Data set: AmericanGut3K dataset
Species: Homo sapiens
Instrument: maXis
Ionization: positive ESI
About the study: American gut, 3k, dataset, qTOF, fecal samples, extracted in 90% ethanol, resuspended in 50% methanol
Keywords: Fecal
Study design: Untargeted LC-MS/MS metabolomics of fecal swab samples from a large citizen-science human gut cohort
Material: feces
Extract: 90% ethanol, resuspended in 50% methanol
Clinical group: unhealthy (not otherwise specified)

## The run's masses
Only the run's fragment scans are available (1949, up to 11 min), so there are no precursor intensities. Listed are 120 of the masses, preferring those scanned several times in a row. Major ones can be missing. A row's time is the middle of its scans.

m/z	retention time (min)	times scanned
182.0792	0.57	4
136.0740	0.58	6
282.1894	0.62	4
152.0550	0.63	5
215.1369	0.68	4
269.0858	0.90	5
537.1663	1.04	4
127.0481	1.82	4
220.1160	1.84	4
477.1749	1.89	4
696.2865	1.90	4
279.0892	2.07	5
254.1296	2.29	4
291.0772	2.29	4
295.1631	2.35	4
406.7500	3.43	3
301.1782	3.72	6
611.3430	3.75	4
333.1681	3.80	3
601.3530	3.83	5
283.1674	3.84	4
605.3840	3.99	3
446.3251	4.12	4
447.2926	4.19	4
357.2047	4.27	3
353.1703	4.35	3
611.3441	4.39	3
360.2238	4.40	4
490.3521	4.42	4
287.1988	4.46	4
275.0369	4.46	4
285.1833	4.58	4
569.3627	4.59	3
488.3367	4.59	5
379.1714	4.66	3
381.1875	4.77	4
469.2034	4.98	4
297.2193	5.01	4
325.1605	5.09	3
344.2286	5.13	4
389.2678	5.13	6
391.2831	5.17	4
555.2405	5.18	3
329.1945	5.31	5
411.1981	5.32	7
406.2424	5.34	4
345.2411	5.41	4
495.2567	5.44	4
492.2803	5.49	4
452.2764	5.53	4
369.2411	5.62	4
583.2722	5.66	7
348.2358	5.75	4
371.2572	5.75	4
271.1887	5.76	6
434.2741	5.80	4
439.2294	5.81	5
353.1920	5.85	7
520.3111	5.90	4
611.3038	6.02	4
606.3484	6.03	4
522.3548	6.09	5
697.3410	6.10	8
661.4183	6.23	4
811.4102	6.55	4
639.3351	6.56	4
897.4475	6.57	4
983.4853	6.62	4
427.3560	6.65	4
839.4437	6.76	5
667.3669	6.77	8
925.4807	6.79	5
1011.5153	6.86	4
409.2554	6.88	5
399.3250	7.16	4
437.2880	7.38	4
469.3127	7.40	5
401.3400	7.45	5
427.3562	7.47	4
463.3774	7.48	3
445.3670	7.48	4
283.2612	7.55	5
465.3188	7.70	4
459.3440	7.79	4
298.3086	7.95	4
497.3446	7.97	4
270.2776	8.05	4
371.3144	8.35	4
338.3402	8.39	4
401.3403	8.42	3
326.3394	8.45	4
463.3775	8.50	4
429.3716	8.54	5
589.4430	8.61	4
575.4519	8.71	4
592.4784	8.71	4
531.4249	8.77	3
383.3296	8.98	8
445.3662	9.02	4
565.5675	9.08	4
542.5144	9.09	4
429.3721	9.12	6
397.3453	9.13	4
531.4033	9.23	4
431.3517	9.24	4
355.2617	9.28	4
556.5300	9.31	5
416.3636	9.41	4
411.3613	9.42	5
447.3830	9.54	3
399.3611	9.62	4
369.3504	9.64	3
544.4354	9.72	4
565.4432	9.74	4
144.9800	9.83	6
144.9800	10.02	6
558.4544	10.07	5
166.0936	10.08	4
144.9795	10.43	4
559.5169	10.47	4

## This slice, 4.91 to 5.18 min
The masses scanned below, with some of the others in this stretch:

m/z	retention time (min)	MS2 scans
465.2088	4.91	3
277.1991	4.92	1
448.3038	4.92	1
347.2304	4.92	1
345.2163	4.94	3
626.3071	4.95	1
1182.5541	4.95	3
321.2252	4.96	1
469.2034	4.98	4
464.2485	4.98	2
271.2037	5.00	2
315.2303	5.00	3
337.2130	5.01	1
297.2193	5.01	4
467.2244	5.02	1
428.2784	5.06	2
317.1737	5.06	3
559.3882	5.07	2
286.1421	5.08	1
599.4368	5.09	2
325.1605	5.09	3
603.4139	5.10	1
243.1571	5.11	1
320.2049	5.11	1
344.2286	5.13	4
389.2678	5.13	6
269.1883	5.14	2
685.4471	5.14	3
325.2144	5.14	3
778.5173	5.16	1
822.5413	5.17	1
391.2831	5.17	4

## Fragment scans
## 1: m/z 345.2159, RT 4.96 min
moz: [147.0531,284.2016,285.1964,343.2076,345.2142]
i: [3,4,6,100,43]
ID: Tentative composition C20H29N2O3+. This scan alone may not settle the call. Some main peaks are unassigned, so the spectrum may be mixed.

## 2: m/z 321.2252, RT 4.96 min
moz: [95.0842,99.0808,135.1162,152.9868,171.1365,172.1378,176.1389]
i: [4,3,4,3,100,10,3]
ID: [M+H]+ of C16H32O6, probably 2-[2-[2-(2-hydroxyethoxy)ethoxy]ethoxy]ethyl octanoate, CCCCCCCC(=O)OCCOCCOCCOCCO. Likely class: Fatty Acyls. This scan alone may not settle the call.
Fragment ions:
  171.1365 C10H19O2+ (*CCOC(=O)CCCCCCC)
Structure candidates for C16H32O6 [M+H]+, most likely first:
  2-[2-[2-(2-hydroxyethoxy)ethoxy]ethoxy]ethyl octanoate, CCCCCCCC(=O)OCCOCCOCCOCCO, p=0.74
  something else, p=0.26

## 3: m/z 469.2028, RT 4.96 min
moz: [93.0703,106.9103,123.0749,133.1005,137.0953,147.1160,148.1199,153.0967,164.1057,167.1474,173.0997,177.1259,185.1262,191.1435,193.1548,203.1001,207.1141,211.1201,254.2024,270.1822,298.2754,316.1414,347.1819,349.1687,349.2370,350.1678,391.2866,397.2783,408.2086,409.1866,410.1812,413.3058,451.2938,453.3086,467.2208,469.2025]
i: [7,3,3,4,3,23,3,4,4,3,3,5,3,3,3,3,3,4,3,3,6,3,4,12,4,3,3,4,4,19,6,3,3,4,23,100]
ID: Tentative composition C21H34NaO10+. This scan alone may not settle the call.

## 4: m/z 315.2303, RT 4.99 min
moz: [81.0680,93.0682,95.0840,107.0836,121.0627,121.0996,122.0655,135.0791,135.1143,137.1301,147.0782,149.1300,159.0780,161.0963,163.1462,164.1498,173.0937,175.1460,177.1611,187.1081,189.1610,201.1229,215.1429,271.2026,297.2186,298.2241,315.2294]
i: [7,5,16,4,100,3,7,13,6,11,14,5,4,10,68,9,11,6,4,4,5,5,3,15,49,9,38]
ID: Level 3: related to the [M+H]+ ion of Methandrostenolone, CC12C=CC(=O)C=C1CCC1C2CCC2(C)C1CCC2(C)O, with +CH2 (+14.0157 Da). (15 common, 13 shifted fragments) So [M+H]+ of C21H30O2. Likely change: one more CH2 (methylated form or homolog). The link is tentative.
Fragment ions:
  81.0680 C6H9+
  93.0682 C7H9+
  95.0840 C7H11+
  107.0836 C8H11+
  121.0627 C8H9O+ (C13H22O lost)
  121.0996 C9H13+ (C12H18O2 lost)
  135.0791 C9H11O+ (C12H20O lost)
  135.1143 C10H15+ (C11H16O2 lost)
  137.1301 C10H17+ (C11H14O2 lost)
  147.0782 C10H11O+ (C11H20O lost)
  149.1300 C11H17+ (C10H14O2 lost)
  159.0780 C11H11O+ (C10H20O lost)
  163.1462 C12H19+ (C9H12O2 lost)
  173.0937 C12H13O+ (C9H18O lost)
  175.1460 C13H19+ (C8H12O2 lost)
  177.1611 C13H21+ (C8H10O2 lost)
  187.1081 C13H15O+ (C8H16O lost)
  189.1610 C14H21+ (C7H10O2 lost)
  297.2186 C21H29O+ (H2O lost)
  315.2294 C21H31O2+ precursor

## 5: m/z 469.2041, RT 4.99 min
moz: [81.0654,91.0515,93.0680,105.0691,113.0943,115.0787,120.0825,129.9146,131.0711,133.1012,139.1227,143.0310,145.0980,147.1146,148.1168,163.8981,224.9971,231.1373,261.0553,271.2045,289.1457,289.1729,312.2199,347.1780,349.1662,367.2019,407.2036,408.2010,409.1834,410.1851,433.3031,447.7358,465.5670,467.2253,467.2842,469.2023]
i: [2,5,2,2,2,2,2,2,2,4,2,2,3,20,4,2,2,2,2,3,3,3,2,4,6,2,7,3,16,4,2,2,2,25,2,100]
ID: Tentative composition C21H34NaO10+. This scan alone may not settle the call.

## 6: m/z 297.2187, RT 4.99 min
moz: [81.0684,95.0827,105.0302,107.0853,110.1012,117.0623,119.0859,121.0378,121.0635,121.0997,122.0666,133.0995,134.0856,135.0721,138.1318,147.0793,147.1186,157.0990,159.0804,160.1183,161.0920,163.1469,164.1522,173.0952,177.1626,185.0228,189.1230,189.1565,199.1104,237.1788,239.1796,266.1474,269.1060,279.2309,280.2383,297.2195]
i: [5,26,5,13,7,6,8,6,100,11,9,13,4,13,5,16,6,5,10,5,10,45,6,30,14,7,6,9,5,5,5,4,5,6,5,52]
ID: Elutes with scan 4, and the two masses fit one molecule, C21H30O2, as [M+H]+ there and [M+H-H2O]+ here. The ion is then C21H29O+.
Fragment ions:
  81.0684 C6H9+
  107.0853 C8H11+ (C13H18O lost)
  121.0635 C8H9O+ (C13H20 lost)
  121.0997 C9H13+ (C12H16O lost)
  133.0995 C10H13+ (C11H16O lost)
  147.0793 C10H11O+ (C11H18 lost)
  157.0990 C12H13+ (C9H16O lost)
  163.1469 C12H19+ (C9H10O lost)
  173.0952 C12H13O+ (C9H16 lost)
  177.1626 C13H21+ (C8H8O lost)
  199.1104 C14H15O+ (C7H14 lost)
  297.2195 C21H29O+ precursor
Structure candidates, most likely first:
  C=CC1CCC2C3CCC4=CC(=O)C=CC4(C)C3CCC12C as [M+H]+, p=0.15
  Carijodienone, C=CC1CCC2C3CCC4(C=CC(=O)C=C4C)C3CCC12C as [M+H]+, p=0.09
  CCC1(O)CCC2C3CCC4=CC(=O)C=CC4(C)C3CCC21C as [M+H-H2O]+, p=0.06
  CCC1=CC2(C)CCC3C(CCC4=CC(=O)C=CC43C)C2C1 as [M+H]+, p=0.06
  CCC1=CCC2C3CCC4=CC(=O)C=CC4(C)C3CCC12C as [M+H]+, p=0.04
  something else, p=0.60

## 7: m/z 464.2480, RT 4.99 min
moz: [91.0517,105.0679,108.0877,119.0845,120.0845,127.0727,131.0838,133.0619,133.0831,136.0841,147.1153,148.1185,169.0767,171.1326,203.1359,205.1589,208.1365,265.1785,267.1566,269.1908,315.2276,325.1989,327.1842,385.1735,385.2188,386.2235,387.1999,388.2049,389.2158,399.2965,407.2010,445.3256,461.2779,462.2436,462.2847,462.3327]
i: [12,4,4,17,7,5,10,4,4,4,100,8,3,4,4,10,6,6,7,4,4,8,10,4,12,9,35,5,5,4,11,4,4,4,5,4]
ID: Tentative composition C21H38NO10+.
Fragment ions:
  105.0679 C8H9+
  119.0845 C9H11+
  127.0727 C7H11O2+
  131.0838 C10H11+
  133.0619 C9H9O+
  147.1153 C11H15+
  265.1785 C16H25O3+ (C5H13NO7 lost)
  267.1566 C15H23O4+ (C6H15NO6 lost)
  325.1989 C18H29O5+ (C3H9NO5 lost)
  385.2188 C20H33O7+ (CH5NO3 lost)
  387.1999 C19H31O8+ (C2H7NO2 lost)

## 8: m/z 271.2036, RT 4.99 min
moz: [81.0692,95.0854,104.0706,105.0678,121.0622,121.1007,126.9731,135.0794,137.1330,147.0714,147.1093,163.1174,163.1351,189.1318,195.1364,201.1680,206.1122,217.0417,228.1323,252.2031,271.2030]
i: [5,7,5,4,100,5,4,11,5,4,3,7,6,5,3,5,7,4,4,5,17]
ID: Tentative composition C19H27O+.
Fragment ions:
  81.0692 C6H9+ (C13H18O lost)
  95.0854 C7H11+ (C12H16O lost)
  105.0678 C8H9+ (C11H18O lost)
  121.0622 C8H9O+ (C11H18 lost)
  121.1007 C9H13+ (C10H14O lost)
  135.0794 C9H11O+ (C10H16 lost)
  271.2030 C19H27O+ precursor
Structure candidates for C19H26O [M+H]+, most likely first:
  COc1ccc2c(c1)CCC1C2CCC2(C)CCCC12, p=0.08
  O-methylbakuchiol, C=CC(C)(C=Cc1ccc(OC)cc1)CCC=C(C)C, p=0.05
  CC12CCCC1C1CCC3=CC(=O)C=CC3(C)C1CC2, p=0.04
  something else, p=0.83

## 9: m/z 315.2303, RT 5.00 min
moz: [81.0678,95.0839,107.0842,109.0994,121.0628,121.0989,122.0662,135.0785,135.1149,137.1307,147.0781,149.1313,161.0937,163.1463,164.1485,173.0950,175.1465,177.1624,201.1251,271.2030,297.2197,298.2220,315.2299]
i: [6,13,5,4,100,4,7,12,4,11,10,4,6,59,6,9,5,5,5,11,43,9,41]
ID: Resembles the [M+H]+ spectrum of Methandrostenolone (CC12C=CC(=O)C=C1CCC1C2CCC2(C)C1CCC2(C)O, m/z 301.2162); the precursor differs by +CH2. (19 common, 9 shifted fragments) Ion C21H31O2+, neutral C21H30O2. Reads as one more CH2 (methylated form or homolog). The scaffold is a hypothesis.
Fragment ions:
  81.0678 C6H9+
  95.0839 C7H11+
  107.0842 C8H11+
  109.0994 C8H13+
  121.0628 C8H9O+ (C13H22O lost)
  121.0989 C9H13+ (C12H18O2 lost)
  135.0785 C9H11O+ (C12H20O lost)
  135.1149 C10H15+ (C11H16O2 lost)
  137.1307 C10H17+ (C11H14O2 lost)
  147.0781 C10H11O+ (C11H20O lost)
  149.1313 C11H17+ (C10H14O2 lost)
  161.0937 C11H13O+ (C10H18O lost)
  163.1463 C12H19+ (C9H12O2 lost)
  173.0950 C12H13O+ (C9H18O lost)
  175.1465 C13H19+ (C8H12O2 lost)
  177.1624 C13H21+ (C8H10O2 lost)
  201.1251 C14H17O+ (C7H14O lost)
  297.2197 C21H29O+ (H2O lost)
  315.2299 C21H31O2+ precursor

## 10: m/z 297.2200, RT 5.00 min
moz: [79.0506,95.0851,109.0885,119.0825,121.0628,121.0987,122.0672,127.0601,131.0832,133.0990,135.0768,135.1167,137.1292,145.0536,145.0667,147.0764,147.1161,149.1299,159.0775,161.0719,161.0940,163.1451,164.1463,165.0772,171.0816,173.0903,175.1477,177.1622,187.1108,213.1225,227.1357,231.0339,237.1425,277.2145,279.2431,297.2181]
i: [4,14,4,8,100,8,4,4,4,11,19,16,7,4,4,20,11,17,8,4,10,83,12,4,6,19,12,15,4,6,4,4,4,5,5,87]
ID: Appears at about the same time as scan 4, and the two masses fit one molecule, C21H30O2, as [M+H]+ there and [M+H-H2O]+ here. That would make the ion C21H29O+.
Fragment ions:
  95.0851 C7H11+
  121.0628 C8H9O+ (C13H20 lost)
  121.0987 C9H13+ (C12H16O lost)
  131.0832 C10H11+ (C11H18O lost)
  133.0990 C10H13+ (C11H16O lost)
  147.1161 C11H15+ (C10H14O lost)
  149.1299 C11H17+ (C10H12O lost)
  159.0775 C11H11O+ (C10H18 lost)
  161.0940 C11H13O+ (C10H16 lost)
  163.1451 C12H19+ (C9H10O lost)
  177.1622 C13H21+ (C8H8O lost)
  187.1108 C13H15O+ (C8H14 lost)
  297.2181 C21H29O+ precursor
Structure candidates, most likely first:
  CCC1(O)CCC2C3CCC4=CC(=O)C=CC4(C)C3CCC21C as [M+H-H2O]+, p=0.11
  CC=C1CCC2C3CCC4=CC(=O)C=CC4(C)C3CCC12C as [M+H]+, p=0.07
  17beta-Hydroxy-7alpha,17-dimethylandrosta-1,4-dien-3-one, CC1CC2=CC(=O)C=CC2(C)C2CCC3(C)C(CCC3(C)O)C12 as [M+H-H2O]+, p=0.05
  something else, p=0.77

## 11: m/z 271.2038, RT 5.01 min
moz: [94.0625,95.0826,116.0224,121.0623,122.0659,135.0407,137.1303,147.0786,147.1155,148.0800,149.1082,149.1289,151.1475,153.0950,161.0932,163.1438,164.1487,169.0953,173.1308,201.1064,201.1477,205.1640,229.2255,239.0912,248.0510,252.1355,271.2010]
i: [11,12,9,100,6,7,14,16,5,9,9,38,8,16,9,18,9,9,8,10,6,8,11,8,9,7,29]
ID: Likely formula C19H26O ([M+H]+, ion C19H27O+).
Fragment ions:
  121.0623 C8H9O+ (C11H18 lost)
  137.1303 C10H17+ (C9H10O lost)
  147.0786 C10H11O+ (C9H16 lost)
  147.1155 C11H15+ (C8H12O lost)
  151.1475 C11H19+ (C8H8O lost)
  161.0932 C11H13O+ (C8H14 lost)
  173.1308 C13H17+ (C6H10O lost)
  271.2010 C19H27O+ precursor
Structure candidates for C19H26O [M+H]+, most likely first:
  CC12CCCC1C1CCC3=CC(=O)C=CC3(C)C1CC2, p=0.21
  CC1CCC2C1CCC1C2CCC2=CC(=O)C=CC21C, p=0.10
  something else, p=0.69

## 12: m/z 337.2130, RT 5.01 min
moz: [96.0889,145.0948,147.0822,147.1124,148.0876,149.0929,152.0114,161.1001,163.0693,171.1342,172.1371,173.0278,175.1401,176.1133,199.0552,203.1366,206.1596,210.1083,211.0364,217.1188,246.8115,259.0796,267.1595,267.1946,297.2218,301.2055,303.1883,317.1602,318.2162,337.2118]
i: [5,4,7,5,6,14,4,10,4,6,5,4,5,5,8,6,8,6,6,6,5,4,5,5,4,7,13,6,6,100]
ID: Appears at about the same time as scan 4, and together they fit one molecule, C21H30O2, as [M+H]+ there and [M+Na]+ here. The ion is then C21H30NaO2+.

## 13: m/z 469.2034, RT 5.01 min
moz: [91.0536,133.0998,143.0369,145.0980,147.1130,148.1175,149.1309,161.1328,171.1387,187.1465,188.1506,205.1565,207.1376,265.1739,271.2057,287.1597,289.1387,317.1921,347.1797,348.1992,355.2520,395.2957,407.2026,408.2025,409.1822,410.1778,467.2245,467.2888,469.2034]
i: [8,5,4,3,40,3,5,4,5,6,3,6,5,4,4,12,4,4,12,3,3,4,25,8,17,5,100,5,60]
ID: Precursor loses C2H4O2 to 409.1822. Fragments with one fitting formula: 91.0536 C7H7+. No formula scored well. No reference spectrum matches.

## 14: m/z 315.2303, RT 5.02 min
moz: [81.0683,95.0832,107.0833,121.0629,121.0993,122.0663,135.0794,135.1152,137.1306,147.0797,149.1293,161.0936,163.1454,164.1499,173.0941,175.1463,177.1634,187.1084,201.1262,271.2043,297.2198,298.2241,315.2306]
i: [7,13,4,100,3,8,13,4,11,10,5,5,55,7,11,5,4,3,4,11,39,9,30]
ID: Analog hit: Methandrostenolone | CC12C=CC(=O)C=C1CCC1C2CCC2(C)C1CCC2(C)O | [M+H]+ | delta +14.0157 | +CH2. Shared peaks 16, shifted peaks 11. Formula C21H30O2, [M+H]+. Probably one more CH2 (methylated form or homolog); the site is not known. The link is tentative.
Fragment ions:
  81.0683 C6H9+
  95.0832 C7H11+
  107.0833 C8H11+
  121.0629 C8H9O+ (C13H22O lost)
  121.0993 C9H13+ (C12H18O2 lost)
  135.0794 C9H11O+ (C12H20O lost)
  135.1152 C10H15+ (C11H16O2 lost)
  137.1306 C10H17+ (C11H14O2 lost)
  147.0797 C10H11O+ (C11H20O lost)
  161.0936 C11H13O+ (C10H18O lost)
  163.1454 C12H19+ (C9H12O2 lost)
  173.0941 C12H13O+ (C9H18O lost)
  175.1463 C13H19+ (C8H12O2 lost)
  187.1084 C13H15O+ (C8H16O lost)
  201.1262 C14H17O+ (C7H14O lost)
  297.2198 C21H29O+ (H2O lost)
  315.2306 C21H31O2+ precursor

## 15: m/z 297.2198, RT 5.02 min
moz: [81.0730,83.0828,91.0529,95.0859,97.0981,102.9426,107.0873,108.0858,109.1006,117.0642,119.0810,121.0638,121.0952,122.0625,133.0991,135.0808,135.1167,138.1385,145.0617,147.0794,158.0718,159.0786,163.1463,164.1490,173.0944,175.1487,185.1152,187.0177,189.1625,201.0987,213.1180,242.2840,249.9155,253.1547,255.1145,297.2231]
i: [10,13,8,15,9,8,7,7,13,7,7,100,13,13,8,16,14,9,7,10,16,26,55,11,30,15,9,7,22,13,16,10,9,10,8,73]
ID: Comes out with scan 4, and together they fit one molecule, C21H30O2, as [M+H]+ there and [M+H-H2O]+ here. Without that clue: Candidate ion formulas, none certain: C21H29O+ 0.84. Under C21H29O+: fragment formulas: 253.1547 C18H21O+, 189.1625 C14H21+, 173.0944 C12H13O+, 163.1463 C12H19+, 159.0786 C11H11O+, 147.0794 C10H11O+, 133.0991 C10H13+, 121.0638 C8H9O+, 109.1006 C8H13+, 91.0529 C7H7+. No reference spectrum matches.

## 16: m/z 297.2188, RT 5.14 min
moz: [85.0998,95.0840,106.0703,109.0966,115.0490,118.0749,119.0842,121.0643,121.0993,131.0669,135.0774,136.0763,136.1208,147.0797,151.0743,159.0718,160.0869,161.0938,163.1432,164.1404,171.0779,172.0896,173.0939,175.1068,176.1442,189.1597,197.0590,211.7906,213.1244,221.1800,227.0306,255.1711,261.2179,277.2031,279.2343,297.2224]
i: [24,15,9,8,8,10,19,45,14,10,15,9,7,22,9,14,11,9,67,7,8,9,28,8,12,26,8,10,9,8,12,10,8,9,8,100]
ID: Elutes with scan 4, and together they fit one molecule, C21H30O2, as [M+H]+ there and [M+H-H2O]+ here. From this scan alone: Precursor loses C3H6 to 255.1711. Fragments with one fitting formula: 121.0643 C8H9O+, 119.0842 C9H11+, 95.0840 C7H11+, 85.0998 C6H13+. No formula scored well. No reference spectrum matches.

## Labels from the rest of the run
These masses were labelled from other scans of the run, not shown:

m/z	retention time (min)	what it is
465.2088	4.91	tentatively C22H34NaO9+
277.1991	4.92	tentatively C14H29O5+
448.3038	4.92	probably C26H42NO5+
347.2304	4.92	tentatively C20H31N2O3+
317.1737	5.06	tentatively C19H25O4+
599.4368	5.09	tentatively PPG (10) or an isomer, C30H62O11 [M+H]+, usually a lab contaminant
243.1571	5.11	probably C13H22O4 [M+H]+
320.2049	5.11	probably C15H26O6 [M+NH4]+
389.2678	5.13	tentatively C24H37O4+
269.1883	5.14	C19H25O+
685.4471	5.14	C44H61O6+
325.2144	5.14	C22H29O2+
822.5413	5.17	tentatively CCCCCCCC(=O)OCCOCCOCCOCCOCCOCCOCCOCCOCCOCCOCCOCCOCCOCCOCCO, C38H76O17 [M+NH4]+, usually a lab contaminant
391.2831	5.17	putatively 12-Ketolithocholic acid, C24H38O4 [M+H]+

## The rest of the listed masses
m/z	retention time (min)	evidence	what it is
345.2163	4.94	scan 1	tentatively C20H29N2O3+ (the spectrum may be mixed)
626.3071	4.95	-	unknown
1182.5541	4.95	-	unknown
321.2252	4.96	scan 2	likely 2-[2-[2-(2-hydroxyethoxy)ethoxy]ethoxy]ethyl octanoate, C16H32O6 [M+H]+, usually a lab contaminant
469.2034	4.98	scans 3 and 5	tentatively C21H34NaO10+
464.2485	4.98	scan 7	tentatively C21H38NO10+
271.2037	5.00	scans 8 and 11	probably C19H26O [M+H]+
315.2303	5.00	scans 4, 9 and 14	probably C21H30O2 [M+H]+
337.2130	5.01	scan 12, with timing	probably [M+Na]+ of the molecule that gives 315.2303 (C21H30O2)
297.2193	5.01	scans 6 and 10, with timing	probably [M+H-H2O]+ of the molecule that gives 315.2303 (C21H30O2)
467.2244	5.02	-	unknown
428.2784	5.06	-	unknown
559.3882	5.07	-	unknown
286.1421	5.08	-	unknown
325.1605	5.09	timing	probably [M+Na]+ of the molecule that gives 320.2049 (C15H26O6)
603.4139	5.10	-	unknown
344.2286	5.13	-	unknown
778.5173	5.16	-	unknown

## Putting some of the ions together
- At 5.00 min, 3 masses probably come from one molecule, C21H30O2: 315.2303 [M+H]+, 337.2130 [M+Na]+ and 297.2193 [M+H-H2O]+.
- At 5.11 min, 2 masses probably come from one molecule, C15H26O6: 320.2049 [M+NH4]+ and 325.1605 [M+Na]+.